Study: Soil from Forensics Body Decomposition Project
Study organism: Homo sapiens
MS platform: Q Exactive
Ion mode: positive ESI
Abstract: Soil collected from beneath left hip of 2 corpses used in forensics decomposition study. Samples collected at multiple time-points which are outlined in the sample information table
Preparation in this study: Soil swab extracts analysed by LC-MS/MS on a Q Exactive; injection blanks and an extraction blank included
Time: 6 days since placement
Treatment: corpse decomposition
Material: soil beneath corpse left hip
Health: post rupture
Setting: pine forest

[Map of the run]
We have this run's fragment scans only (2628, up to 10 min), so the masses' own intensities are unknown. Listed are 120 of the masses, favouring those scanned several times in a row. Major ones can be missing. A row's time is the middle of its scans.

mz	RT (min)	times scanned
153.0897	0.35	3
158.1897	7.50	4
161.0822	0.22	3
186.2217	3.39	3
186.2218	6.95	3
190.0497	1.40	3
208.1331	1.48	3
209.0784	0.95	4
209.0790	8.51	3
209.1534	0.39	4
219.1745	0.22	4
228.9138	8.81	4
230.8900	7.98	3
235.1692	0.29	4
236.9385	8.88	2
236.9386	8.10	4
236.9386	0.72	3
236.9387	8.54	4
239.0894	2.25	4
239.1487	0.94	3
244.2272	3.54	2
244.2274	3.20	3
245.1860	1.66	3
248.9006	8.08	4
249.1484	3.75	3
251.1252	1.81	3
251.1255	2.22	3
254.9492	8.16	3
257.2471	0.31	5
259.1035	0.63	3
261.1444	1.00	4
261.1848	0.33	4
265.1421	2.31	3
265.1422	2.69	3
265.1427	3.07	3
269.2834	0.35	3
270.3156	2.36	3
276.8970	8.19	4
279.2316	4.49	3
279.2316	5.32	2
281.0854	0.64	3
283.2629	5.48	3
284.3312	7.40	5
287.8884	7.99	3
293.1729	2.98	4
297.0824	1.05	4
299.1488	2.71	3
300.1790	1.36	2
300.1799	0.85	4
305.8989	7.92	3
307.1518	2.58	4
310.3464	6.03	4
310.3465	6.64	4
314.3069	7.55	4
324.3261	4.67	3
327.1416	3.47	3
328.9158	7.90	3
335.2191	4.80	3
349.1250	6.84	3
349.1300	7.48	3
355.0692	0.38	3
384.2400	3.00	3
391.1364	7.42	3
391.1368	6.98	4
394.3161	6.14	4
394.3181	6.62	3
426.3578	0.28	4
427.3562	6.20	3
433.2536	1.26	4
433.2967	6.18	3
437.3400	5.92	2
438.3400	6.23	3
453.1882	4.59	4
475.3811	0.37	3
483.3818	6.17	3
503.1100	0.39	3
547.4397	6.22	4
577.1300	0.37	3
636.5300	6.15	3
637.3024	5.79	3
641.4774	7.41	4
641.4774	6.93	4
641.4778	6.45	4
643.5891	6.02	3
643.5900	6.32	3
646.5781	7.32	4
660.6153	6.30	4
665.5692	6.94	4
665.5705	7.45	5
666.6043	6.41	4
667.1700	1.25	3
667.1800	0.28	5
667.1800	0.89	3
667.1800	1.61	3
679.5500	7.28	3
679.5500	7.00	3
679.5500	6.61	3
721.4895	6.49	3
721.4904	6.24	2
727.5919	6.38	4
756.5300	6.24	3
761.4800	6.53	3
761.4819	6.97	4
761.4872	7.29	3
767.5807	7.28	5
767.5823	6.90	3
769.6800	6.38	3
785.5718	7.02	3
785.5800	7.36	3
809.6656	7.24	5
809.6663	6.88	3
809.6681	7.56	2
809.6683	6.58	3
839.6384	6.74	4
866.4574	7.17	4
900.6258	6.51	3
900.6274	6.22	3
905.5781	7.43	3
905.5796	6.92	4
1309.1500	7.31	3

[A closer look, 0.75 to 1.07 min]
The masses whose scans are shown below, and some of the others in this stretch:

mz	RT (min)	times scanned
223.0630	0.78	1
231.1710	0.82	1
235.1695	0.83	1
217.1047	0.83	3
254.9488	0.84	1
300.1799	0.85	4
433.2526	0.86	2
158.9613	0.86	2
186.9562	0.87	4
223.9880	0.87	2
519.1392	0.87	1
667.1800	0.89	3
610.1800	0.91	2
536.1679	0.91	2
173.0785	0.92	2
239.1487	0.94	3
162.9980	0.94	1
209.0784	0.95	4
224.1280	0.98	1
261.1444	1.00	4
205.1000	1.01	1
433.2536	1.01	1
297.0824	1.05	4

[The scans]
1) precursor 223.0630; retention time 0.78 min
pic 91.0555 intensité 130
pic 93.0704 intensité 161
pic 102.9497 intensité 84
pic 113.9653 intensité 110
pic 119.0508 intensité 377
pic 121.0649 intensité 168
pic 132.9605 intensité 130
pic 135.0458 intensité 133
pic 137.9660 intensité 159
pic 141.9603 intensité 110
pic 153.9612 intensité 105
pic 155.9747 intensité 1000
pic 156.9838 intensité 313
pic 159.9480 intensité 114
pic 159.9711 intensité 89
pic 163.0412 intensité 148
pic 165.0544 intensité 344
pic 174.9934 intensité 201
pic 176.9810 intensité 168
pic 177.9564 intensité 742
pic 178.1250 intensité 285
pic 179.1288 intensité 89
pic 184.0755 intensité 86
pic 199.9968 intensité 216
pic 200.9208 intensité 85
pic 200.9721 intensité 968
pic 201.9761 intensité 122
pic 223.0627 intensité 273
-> Precursor loses C2H4O2 to 163.0412. Low-mass fragments fit 93.0704 C7H9+.

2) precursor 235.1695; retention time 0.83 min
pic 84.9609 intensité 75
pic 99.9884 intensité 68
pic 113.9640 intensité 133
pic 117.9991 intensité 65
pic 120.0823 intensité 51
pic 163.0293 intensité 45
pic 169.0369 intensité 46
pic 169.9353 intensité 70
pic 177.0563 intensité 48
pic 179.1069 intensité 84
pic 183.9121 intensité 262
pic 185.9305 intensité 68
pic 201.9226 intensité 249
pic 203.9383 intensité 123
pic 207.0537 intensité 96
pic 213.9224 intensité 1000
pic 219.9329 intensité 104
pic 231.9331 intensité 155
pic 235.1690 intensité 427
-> Ion formula probably C15H23O2+. This spectrum alone may not be enough to confirm it. Some main peaks are unassigned, so the spectrum may be mixed.

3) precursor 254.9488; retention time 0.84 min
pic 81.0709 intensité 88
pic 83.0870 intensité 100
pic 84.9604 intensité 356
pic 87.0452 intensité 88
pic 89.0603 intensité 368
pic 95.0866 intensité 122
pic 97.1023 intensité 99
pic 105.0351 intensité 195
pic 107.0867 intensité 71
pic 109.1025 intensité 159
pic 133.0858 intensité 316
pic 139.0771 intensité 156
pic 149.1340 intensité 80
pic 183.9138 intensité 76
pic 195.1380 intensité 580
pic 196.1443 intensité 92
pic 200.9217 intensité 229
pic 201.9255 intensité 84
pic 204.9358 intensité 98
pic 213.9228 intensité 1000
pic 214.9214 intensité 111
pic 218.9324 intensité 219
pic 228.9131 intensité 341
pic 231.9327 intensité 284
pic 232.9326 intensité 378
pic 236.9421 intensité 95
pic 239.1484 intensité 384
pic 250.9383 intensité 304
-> Reads as inorganic or metal-containing ion. Confidence 0.80.

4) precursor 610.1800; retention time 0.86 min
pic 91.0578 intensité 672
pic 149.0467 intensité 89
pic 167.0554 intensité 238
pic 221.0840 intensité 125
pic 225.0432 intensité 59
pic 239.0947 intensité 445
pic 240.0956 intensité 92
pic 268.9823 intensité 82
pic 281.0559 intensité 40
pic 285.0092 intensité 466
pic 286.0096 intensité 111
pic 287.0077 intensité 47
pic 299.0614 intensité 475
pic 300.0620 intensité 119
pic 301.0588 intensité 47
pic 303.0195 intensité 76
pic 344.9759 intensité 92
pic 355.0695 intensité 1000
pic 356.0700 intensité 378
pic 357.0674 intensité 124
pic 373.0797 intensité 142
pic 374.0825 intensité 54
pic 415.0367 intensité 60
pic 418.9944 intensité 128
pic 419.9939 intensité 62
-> Reads as siloxane background ion. Confidence 0.95.

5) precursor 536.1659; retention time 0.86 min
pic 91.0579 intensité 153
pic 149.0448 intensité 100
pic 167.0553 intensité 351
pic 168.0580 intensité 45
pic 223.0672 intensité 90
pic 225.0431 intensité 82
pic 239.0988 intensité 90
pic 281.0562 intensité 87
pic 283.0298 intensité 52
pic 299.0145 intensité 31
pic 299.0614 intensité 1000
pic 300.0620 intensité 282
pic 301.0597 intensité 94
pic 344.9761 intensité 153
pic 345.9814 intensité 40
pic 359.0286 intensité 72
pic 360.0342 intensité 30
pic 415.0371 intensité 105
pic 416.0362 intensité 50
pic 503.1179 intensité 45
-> Reads as siloxane background ion. Confidence 0.95.

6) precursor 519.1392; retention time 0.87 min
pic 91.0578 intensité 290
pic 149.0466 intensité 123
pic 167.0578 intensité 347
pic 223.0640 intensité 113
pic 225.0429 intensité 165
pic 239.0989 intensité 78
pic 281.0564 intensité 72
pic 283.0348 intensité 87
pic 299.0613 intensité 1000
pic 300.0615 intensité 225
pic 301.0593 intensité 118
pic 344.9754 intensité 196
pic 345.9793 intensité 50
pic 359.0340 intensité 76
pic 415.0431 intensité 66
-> Reads as siloxane background ion. Confidence 0.95.

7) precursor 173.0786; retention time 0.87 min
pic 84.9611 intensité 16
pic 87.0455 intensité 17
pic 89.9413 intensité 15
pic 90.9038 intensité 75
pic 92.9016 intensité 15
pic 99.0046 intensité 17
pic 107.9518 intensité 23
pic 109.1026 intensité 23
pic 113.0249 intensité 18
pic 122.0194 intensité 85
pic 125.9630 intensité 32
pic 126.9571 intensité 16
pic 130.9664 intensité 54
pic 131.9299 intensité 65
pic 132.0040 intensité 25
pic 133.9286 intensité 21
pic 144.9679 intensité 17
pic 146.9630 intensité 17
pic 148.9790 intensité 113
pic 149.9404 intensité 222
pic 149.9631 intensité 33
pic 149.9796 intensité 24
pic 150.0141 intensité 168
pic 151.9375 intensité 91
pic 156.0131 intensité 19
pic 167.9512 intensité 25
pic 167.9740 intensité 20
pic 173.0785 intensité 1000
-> Ion formula probably C6H14NaO4+. This spectrum alone may not be enough to confirm it.

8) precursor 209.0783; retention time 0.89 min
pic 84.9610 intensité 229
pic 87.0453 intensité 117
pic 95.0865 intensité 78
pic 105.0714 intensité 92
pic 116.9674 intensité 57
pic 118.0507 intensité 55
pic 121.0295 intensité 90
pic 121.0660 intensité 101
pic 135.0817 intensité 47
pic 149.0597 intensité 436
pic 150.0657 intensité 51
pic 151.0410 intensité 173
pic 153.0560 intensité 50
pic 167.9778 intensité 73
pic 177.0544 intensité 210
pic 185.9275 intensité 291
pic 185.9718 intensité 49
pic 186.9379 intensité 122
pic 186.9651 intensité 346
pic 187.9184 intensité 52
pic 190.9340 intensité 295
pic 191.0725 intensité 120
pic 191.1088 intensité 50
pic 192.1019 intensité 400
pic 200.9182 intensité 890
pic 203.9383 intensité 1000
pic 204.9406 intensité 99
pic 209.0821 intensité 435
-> Ion formula probably C9H14NaO4+. This spectrum alone may not be enough to confirm it. Some main peaks are unassigned, so the spectrum may be mixed.

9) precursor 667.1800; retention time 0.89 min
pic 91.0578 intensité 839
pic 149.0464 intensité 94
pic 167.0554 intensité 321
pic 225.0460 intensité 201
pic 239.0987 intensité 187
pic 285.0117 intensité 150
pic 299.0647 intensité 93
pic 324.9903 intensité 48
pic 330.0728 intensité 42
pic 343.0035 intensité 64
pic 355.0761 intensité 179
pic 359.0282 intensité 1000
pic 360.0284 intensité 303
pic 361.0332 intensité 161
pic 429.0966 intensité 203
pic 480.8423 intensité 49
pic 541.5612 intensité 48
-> Reads as siloxane background ion. Confidence 0.95.

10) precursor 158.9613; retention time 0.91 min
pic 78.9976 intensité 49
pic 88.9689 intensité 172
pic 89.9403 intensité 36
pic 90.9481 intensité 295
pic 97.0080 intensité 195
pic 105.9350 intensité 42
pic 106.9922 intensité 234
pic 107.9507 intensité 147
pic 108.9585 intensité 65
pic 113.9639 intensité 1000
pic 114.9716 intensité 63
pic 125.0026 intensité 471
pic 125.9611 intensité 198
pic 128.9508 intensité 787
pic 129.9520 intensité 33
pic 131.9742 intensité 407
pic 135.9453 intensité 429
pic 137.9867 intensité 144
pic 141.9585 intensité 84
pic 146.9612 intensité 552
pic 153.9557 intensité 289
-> Reads as salt cluster ion. Confidence 0.80.

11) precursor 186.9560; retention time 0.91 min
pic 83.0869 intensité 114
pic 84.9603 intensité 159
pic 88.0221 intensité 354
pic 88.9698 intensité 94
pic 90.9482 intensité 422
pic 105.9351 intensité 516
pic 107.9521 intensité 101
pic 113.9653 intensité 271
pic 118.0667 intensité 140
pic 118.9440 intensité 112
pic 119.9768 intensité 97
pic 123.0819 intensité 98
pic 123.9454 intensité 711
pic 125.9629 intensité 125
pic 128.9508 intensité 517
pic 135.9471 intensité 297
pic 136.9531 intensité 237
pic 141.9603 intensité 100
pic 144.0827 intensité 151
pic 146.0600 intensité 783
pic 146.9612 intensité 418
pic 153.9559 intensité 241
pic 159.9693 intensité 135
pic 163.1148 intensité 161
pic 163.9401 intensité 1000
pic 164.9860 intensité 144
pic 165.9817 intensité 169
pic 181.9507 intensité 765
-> Reads as inorganic or metal-containing ion. Confidence 0.80.

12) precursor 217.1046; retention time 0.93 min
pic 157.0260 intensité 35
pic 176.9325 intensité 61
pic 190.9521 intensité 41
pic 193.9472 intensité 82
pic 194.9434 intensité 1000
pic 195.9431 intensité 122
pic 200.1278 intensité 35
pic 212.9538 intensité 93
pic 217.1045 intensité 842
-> Reads as inorganic or metal-containing ion. Confidence 0.80.

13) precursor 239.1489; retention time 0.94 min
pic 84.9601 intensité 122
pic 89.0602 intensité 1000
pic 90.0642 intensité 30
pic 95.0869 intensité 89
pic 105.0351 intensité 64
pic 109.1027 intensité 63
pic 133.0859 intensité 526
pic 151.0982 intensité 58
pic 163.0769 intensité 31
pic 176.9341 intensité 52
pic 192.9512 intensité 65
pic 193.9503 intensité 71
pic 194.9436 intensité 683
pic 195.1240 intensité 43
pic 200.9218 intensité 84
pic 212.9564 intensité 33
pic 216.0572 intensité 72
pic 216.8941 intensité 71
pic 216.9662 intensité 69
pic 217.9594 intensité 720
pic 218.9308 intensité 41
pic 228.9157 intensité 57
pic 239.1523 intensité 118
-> Fragment formulas: 133.0859 C6H13O3+, 89.0602 C4H9O2+. Tentatively pentaethylene glycol, OCCOCCOCCOCCOCCO (C10H22O6, [M+H]+). Confidence 0.54. Likely class: Organooxygen compounds.
Chance of each structure for C10H22O6 [M+H]+:
  pentaethylene glycol, OCCOCCOCCOCCOCCO (0.54)
  none of these (0.46)

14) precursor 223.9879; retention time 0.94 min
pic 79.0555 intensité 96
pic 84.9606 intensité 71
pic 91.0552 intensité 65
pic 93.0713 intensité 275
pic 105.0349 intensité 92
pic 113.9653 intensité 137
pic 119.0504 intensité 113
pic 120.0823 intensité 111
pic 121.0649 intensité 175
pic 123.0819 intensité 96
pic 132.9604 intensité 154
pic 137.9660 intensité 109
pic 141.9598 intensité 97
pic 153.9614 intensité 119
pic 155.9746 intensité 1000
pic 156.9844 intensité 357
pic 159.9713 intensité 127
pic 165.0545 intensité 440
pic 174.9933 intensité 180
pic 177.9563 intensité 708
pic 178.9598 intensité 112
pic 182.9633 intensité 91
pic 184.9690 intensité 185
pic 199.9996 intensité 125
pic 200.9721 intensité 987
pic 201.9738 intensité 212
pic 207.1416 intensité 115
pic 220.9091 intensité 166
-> Reads as inorganic or metal-containing ion. Confidence 0.80.

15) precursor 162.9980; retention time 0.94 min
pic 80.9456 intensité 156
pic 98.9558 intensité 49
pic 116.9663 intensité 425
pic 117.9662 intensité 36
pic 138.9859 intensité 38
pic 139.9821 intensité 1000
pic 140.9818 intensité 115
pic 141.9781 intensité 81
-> Reads as inorganic or metal-containing ion. Confidence 0.80.

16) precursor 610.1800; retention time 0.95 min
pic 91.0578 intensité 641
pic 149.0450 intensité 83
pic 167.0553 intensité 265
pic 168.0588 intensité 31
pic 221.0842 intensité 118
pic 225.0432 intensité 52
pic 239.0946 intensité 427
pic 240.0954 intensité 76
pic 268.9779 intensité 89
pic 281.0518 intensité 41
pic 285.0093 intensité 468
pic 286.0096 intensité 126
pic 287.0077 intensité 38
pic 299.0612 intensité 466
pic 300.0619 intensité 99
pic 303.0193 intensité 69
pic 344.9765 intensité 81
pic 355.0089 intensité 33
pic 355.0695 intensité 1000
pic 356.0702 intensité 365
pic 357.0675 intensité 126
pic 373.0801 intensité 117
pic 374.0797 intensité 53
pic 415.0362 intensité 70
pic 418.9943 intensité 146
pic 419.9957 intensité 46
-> Reads as siloxane background ion. Confidence 0.95.

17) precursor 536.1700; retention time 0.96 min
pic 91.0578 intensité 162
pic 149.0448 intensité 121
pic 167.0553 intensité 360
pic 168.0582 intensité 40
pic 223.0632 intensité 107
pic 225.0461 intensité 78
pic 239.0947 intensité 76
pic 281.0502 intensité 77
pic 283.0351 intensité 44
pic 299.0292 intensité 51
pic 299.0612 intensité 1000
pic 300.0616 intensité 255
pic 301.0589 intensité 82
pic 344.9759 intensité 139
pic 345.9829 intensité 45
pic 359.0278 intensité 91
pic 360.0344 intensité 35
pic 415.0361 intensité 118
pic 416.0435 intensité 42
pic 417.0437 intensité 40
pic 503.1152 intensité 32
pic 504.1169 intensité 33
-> Reads as siloxane background ion. Confidence 0.95.

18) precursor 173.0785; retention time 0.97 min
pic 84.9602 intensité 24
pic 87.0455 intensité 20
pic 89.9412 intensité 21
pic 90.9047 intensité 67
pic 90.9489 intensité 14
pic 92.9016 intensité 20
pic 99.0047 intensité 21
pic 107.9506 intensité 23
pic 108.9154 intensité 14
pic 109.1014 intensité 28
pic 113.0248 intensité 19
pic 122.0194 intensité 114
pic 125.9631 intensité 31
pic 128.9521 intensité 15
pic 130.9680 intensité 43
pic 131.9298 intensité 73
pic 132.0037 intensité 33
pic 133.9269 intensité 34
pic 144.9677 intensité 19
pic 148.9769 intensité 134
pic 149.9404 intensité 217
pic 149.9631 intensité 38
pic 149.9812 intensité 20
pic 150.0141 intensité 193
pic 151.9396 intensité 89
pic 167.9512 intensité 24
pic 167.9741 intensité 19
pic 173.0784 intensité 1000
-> Ion formula probably C6H14NaO4+. This spectrum alone may not be enough to confirm it.

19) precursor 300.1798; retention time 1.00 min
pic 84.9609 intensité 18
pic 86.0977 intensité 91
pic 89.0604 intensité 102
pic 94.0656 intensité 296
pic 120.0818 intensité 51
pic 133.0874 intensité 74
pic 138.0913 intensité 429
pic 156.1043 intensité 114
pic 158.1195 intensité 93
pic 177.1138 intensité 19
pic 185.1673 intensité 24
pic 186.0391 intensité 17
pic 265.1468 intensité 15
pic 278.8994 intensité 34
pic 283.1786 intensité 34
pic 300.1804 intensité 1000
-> Candidate ion formulas, none certain: C15H26NO5+, score 0.55. Under C15H26NO5+: assigned ions: 186.0391 C7H8NO5+, 138.0913 C8H12NO+, 120.0818 C8H10N+, 94.0656 C6H8N+, 89.0604 C4H9O2+. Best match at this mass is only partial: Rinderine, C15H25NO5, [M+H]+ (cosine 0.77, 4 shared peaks).

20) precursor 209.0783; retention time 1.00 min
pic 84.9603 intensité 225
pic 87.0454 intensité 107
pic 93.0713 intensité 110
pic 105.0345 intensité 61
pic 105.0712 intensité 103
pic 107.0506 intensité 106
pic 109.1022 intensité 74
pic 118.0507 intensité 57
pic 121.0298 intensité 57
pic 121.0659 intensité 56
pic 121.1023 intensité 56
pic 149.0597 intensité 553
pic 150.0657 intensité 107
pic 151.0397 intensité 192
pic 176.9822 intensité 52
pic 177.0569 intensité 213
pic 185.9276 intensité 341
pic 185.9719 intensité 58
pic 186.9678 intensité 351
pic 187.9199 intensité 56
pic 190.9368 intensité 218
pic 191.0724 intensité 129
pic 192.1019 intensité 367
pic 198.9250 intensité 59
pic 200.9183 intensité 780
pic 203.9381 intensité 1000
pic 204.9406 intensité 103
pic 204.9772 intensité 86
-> Ion formula probably C9H14NaO4+. This spectrum alone may not be enough to confirm it. Some main peaks are unassigned, so the spectrum may be mixed.

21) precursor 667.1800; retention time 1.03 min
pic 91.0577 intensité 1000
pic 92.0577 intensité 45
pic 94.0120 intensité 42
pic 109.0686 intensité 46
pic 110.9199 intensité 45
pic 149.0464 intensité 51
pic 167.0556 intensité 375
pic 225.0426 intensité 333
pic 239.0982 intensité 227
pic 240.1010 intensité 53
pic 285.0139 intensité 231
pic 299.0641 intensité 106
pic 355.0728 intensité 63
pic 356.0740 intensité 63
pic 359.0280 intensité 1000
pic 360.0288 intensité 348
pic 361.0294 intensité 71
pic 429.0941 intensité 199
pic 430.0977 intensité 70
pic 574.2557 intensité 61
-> Reads as siloxane background ion. Confidence 0.95.

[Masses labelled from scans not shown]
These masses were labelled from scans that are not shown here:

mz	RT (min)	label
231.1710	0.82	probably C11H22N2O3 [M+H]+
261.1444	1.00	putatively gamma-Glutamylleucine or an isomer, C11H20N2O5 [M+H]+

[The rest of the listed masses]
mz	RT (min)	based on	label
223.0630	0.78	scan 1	unassigned
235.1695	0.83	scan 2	tentatively C15H23O2+ (the spectrum may be mixed)
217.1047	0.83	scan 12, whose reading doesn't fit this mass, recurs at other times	unassigned (perhaps background, or a peak's tail)
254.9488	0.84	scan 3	probably an inorganic or metal-containing ion
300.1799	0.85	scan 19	unassigned
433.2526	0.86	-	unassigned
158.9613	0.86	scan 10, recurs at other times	probably a salt cluster ion (perhaps background, or a peak's tail)
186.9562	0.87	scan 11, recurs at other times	probably an inorganic or metal-containing ion (perhaps background, or a peak's tail)
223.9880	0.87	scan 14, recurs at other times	probably an inorganic or metal-containing ion (perhaps background, or a peak's tail)
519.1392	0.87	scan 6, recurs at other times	probably a siloxane background ion (perhaps background, or a peak's tail)
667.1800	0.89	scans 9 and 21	probably a siloxane background ion
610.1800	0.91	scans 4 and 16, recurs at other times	probably a siloxane background ion (perhaps background, or a peak's tail)
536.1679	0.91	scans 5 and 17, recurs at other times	probably a siloxane background ion (perhaps background, or a peak's tail)
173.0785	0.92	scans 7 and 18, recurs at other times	tentatively C6H14NaO4+ (perhaps background, or a peak's tail)
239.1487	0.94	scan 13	tentatively pentaethylene glycol, C10H22O6 [M+H]+, usually a lab contaminant
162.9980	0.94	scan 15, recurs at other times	probably an inorganic or metal-containing ion (perhaps background, or a peak's tail)
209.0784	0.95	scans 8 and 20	tentatively C9H14NaO4+ (the spectrum may be mixed)
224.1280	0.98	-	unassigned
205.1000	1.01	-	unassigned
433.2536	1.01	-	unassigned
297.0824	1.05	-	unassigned